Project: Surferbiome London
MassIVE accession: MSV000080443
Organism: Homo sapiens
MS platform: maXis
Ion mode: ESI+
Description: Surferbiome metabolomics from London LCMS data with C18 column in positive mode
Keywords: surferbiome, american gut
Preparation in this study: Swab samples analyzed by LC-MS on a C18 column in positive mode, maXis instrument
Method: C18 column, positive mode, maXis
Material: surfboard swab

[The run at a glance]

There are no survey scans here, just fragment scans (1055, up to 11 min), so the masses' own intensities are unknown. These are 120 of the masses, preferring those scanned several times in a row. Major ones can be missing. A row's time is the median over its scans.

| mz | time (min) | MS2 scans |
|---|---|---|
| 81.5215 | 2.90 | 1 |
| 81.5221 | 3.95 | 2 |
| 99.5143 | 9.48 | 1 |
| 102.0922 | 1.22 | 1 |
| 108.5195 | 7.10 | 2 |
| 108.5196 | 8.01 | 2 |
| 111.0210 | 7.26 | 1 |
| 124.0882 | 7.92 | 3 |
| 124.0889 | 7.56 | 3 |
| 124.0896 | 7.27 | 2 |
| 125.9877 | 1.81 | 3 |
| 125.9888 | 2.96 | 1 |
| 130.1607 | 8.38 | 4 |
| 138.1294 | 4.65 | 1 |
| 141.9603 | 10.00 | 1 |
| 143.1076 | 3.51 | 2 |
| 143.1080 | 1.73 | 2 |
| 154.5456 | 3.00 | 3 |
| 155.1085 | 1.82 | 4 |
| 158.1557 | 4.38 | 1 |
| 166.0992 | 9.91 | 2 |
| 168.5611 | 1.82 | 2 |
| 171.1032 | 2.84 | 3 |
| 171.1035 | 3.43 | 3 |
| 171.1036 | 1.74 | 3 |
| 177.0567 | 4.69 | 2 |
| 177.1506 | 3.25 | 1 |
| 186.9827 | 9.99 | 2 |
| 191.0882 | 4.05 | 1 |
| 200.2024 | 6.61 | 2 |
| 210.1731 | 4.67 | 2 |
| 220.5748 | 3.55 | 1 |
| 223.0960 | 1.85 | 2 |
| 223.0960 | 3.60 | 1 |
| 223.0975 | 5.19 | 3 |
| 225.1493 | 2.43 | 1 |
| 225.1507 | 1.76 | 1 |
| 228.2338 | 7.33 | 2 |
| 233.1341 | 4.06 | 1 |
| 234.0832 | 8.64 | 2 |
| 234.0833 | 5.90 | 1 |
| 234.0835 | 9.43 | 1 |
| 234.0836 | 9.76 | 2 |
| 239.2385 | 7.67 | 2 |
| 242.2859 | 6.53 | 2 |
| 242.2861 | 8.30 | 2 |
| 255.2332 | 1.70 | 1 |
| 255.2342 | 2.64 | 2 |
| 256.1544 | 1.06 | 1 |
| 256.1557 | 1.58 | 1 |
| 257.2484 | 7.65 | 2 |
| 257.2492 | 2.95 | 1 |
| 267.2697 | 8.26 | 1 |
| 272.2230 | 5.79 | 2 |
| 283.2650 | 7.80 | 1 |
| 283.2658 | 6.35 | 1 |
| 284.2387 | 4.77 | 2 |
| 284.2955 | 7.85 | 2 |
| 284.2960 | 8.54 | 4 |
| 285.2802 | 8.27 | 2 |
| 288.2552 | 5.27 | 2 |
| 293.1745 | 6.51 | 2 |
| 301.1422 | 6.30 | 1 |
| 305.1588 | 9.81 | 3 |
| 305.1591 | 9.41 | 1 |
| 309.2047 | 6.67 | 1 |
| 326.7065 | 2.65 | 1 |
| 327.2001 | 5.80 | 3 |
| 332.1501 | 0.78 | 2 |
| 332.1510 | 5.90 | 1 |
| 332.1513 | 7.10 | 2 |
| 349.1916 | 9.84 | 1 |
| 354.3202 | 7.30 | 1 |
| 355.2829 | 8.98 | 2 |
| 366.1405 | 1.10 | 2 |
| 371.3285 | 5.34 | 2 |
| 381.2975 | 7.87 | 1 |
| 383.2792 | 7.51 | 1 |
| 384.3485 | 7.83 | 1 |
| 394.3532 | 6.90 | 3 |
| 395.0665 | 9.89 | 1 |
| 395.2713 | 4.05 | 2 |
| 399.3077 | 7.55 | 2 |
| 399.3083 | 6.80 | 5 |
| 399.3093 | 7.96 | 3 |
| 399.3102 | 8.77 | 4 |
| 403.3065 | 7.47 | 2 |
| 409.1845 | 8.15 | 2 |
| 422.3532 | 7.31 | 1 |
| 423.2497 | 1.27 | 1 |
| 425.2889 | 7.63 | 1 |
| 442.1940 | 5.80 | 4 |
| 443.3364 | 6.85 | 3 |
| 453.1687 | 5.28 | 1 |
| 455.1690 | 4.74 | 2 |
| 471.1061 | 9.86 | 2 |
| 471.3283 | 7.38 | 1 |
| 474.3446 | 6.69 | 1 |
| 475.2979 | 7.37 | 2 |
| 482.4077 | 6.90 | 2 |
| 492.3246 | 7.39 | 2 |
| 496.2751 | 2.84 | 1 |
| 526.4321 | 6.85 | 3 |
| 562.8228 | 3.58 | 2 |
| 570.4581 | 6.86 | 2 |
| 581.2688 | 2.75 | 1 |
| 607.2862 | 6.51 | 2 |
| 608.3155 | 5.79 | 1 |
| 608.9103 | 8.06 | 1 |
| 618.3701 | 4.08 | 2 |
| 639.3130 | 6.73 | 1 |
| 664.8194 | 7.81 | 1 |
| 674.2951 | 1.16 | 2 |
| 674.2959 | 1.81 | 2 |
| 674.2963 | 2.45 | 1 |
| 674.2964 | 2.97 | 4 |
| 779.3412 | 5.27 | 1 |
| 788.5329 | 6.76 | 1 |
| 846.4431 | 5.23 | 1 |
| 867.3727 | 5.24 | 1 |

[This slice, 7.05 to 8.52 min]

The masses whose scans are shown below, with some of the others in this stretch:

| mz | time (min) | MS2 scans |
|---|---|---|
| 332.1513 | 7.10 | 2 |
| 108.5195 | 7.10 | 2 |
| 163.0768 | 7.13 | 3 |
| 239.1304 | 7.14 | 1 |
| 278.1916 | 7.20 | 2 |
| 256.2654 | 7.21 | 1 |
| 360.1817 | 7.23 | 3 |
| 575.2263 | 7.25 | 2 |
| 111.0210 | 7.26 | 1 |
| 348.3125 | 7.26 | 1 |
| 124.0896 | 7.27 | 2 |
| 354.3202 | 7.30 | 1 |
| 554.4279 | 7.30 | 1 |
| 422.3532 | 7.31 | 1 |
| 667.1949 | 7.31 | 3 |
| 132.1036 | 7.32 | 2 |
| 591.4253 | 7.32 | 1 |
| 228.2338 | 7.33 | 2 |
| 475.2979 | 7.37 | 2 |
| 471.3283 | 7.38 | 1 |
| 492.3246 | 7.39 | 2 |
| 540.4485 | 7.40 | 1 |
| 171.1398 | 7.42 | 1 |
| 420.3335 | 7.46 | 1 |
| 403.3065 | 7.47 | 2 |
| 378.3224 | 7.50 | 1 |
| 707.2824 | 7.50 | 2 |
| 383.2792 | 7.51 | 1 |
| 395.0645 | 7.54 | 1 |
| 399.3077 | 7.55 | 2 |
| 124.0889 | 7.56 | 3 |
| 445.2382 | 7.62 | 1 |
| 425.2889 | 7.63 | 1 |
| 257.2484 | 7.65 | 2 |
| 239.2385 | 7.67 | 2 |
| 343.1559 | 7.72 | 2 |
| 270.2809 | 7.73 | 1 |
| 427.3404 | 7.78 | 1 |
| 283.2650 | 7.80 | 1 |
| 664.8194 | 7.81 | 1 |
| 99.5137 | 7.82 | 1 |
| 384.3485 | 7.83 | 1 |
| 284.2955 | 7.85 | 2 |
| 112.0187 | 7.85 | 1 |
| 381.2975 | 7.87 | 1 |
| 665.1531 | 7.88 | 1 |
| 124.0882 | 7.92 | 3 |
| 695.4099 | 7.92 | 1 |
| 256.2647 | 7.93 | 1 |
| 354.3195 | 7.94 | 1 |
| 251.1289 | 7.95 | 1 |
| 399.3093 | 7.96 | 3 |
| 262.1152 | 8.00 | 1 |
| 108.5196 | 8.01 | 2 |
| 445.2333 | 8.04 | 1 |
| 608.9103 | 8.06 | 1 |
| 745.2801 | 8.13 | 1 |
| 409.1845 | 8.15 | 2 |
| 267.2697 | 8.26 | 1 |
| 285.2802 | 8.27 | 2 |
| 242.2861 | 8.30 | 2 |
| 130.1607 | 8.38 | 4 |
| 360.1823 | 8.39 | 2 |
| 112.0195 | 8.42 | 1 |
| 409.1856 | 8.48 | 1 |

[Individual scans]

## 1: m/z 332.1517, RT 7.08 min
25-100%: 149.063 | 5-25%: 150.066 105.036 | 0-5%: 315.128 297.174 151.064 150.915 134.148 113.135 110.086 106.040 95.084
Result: Composition C18H22NO5+; not identified further. A better scan would help confirm this. Some main peaks are unassigned, so the spectrum may be mixed.

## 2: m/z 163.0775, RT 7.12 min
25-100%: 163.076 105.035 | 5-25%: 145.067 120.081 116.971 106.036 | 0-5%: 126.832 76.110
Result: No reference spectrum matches. Formula: undetermined. Precursor loses H2O to 145.067.

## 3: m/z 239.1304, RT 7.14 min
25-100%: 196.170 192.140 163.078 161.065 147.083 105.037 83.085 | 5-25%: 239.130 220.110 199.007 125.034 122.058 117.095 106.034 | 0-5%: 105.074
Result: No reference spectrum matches. Candidate ion formulas, none certain: C10H23O4S+, score 0.20. Low-mass fragments fit 83.085 C6H11+.

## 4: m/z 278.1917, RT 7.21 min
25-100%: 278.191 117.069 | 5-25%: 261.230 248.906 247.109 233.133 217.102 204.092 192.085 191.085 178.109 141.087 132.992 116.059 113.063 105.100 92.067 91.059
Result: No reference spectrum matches. Formula: undetermined. Precursor loses C2H7N to 233.133. Low-mass fragments fit 117.069 C9H9+.

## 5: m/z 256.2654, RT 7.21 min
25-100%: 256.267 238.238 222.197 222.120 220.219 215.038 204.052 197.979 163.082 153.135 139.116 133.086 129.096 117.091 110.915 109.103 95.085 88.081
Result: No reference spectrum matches. Formula: undetermined.

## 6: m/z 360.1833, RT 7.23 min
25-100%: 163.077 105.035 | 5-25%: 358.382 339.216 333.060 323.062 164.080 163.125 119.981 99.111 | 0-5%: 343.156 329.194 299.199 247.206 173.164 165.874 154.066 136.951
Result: Composition C20H26NO5+; not identified further. A better scan would help confirm this. Some main peaks are unassigned, so the spectrum may be mixed.

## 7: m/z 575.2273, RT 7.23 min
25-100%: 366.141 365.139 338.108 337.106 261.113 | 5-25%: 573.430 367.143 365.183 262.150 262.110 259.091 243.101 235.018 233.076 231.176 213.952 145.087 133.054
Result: Likely formula C31H36O9 ([M+Na]+, ion C31H36NaO9+). A better scan would help confirm this.
Fragment ions:
243.101 = C15H15O3+
259.091 = C13H16NaO4+
261.113 = C15H17O4+
337.106 = C20H17O5+
365.139 = C22H21O5+

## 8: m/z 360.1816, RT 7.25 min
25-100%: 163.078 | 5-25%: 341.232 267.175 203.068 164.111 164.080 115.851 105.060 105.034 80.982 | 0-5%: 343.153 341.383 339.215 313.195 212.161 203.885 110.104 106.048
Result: Composition C20H26NO5+; not identified further. A better scan would help confirm this. Some main peaks are unassigned, so the spectrum may be mixed.

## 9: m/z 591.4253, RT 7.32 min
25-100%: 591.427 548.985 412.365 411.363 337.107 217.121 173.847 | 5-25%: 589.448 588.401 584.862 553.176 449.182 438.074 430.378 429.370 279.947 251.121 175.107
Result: Best ion formula, uncertain: C35H59O7+. Some main peaks are unassigned, so the spectrum may be mixed.

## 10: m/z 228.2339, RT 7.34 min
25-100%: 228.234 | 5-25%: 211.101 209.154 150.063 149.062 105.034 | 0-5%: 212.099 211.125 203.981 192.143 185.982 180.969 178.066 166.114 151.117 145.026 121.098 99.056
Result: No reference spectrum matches. Formula: undetermined.

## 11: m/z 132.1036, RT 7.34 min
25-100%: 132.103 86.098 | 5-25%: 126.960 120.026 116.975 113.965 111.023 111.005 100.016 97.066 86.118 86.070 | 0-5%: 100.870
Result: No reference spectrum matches. Formula: undetermined. Precursor loses H2O + NH3 to 97.066, CH2O2 to 86.098.

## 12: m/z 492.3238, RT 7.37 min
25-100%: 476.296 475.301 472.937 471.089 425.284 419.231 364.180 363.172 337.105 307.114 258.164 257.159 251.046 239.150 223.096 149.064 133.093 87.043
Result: Best ion formula, uncertain: C28H47NO4P+.

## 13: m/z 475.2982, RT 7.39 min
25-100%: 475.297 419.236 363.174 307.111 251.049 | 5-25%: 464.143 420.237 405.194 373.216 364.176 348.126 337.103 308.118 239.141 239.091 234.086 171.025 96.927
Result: Best ion formula, uncertain: C28H44O4P+. A better scan would help confirm this.

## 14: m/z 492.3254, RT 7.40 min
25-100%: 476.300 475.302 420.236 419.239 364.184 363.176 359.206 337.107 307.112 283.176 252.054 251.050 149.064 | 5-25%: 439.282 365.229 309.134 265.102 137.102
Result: Best ion formula, uncertain: C28H47NO4P+. The call may need more than this one scan. Some main peaks are unassigned, so the spectrum may be mixed.

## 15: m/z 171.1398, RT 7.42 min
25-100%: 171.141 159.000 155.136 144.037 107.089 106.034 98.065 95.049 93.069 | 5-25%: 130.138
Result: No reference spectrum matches. Formula: undetermined.

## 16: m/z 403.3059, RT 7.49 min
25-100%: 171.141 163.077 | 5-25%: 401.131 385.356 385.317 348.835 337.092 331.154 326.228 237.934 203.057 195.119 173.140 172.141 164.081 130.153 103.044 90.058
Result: Best ion formula, uncertain: C22H43O6+. A better scan would help confirm this. Some main peaks are unassigned, so the spectrum may be mixed.

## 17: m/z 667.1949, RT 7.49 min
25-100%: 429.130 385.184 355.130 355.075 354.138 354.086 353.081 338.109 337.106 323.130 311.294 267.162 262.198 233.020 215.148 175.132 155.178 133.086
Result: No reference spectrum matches. Formula: undetermined. Low-mass fragments fit 155.178 C11H23+, 133.086 C6H13O3+.

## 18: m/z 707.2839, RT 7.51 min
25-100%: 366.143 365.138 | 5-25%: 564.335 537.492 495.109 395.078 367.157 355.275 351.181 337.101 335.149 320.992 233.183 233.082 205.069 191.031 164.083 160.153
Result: Best ion formula, uncertain: C40H44NaO10+.
Fragment ions:
191.031 = C8H8NaO4+
205.069 = C8H13O6+
335.149 = C18H23O6+
351.181 = C19H27O6+
365.138 = C22H21O5+

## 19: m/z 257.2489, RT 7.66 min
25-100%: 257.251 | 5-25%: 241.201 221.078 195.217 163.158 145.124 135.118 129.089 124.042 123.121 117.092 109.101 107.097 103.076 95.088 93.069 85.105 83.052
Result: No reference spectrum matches. Formula: undetermined.

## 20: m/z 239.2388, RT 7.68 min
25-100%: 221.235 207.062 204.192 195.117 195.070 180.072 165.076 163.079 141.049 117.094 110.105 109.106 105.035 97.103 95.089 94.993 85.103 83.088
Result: Best ion formula, uncertain: C16H31O+. A better scan would help confirm this. Some main peaks are unassigned, so the spectrum may be mixed.

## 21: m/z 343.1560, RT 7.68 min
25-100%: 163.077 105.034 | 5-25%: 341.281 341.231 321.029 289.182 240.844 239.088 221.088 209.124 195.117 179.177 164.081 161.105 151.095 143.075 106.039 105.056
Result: Composition C20H23O5+; not identified further. A better scan would help confirm this.

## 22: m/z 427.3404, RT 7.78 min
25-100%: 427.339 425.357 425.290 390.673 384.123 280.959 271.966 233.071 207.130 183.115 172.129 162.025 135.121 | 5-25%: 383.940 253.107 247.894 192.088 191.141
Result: Best ion formula, uncertain: C23H48NaO5+. Another ion of the same compound would help confirm this. Some main peaks are unassigned, so the spectrum may be mixed.

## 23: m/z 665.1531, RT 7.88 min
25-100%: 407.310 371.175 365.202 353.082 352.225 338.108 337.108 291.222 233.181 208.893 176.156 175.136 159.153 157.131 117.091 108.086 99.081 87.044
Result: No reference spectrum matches. Formula: undetermined. Low-mass fragments fit 117.091 C6H13O2+, 87.044 C4H7O2+.

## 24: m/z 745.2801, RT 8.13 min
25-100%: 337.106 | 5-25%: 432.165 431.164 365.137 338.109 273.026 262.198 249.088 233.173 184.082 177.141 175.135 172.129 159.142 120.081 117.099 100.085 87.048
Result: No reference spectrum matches. Formula: undetermined. Low-mass fragments fit 120.081 C8H10N+.

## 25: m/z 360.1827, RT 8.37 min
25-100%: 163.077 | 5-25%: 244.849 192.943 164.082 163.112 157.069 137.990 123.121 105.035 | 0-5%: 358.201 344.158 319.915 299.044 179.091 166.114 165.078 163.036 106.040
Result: Best ion formula, uncertain: C20H26NO5+. A better scan would help confirm this.

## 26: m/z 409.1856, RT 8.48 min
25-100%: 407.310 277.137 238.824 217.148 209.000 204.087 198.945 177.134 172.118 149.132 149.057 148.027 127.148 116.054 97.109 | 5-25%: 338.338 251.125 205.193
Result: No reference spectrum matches. Formula: undetermined. Low-mass fragments fit 172.118 C6H14N5O+, 149.132 C11H17+, 127.148 C9H19+.

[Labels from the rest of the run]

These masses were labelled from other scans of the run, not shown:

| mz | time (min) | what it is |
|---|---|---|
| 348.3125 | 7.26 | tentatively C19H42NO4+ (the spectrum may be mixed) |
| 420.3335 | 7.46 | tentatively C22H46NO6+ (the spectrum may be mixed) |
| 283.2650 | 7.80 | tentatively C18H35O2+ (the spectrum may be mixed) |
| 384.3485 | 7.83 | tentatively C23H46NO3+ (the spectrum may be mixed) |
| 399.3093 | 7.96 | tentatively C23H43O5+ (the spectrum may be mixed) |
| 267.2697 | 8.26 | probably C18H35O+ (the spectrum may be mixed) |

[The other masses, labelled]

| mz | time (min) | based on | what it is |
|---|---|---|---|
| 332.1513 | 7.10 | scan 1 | probably C18H22NO5+ (the spectrum may be mixed) |
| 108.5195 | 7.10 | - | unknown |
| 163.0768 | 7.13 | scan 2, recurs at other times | unknown (perhaps background, or a peak's tail) |
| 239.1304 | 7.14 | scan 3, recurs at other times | unknown (perhaps background, or a peak's tail) |
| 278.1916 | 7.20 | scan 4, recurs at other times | unknown (perhaps background, or a peak's tail) |
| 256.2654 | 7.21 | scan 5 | unknown |
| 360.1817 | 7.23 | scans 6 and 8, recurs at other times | probably C20H26NO5+ (the spectrum may be mixed) (perhaps background, or a peak's tail) |
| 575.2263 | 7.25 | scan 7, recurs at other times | probably C31H36O9 [M+Na]+ (perhaps background, or a peak's tail) |
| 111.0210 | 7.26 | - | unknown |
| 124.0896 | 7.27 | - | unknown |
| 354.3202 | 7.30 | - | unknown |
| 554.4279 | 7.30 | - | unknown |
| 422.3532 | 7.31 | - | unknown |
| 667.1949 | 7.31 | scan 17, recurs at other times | unknown (perhaps background, or a peak's tail) |
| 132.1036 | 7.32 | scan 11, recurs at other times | unknown (perhaps background, or a peak's tail) |
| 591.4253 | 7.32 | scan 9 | tentatively C35H59O7+ (the spectrum may be mixed) |
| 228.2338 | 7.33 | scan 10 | unknown |
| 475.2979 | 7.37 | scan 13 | tentatively C28H44O4P+ |
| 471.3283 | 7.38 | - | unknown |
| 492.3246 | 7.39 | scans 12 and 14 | tentatively C28H47NO4P+ |
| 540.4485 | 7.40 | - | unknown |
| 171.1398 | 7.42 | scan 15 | unknown |
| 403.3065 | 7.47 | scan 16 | tentatively C22H43O6+ (the spectrum may be mixed) |
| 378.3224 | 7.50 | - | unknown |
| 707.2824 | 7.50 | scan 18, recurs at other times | tentatively C40H44NaO10+ (perhaps background, or a peak's tail) |
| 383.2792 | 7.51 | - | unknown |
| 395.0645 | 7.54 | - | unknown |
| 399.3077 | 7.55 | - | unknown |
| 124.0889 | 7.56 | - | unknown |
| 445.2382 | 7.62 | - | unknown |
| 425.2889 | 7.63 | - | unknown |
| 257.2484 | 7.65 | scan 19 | unknown |
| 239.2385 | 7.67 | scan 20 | tentatively C16H31O+ (the spectrum may be mixed) |
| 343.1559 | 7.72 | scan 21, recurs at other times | probably C20H23O5+ (perhaps background, or a peak's tail) |
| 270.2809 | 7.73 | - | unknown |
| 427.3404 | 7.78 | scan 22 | tentatively C23H48NaO5+ (the spectrum may be mixed) |
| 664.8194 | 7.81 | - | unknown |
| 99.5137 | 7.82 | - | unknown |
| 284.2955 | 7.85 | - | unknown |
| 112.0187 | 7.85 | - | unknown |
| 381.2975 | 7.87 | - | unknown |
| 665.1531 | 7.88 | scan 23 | unknown |
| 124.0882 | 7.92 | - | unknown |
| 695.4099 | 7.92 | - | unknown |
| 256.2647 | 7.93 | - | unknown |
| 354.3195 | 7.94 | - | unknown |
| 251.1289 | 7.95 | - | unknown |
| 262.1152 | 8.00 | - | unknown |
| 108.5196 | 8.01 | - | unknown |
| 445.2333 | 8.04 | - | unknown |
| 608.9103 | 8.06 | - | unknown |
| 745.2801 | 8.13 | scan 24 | unknown |
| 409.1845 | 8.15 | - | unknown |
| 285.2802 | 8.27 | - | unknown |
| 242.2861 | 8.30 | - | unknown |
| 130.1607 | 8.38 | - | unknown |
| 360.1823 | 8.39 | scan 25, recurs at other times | tentatively C20H26NO5+ (perhaps background, or a peak's tail) |
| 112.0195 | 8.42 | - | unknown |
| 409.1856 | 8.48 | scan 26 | unknown |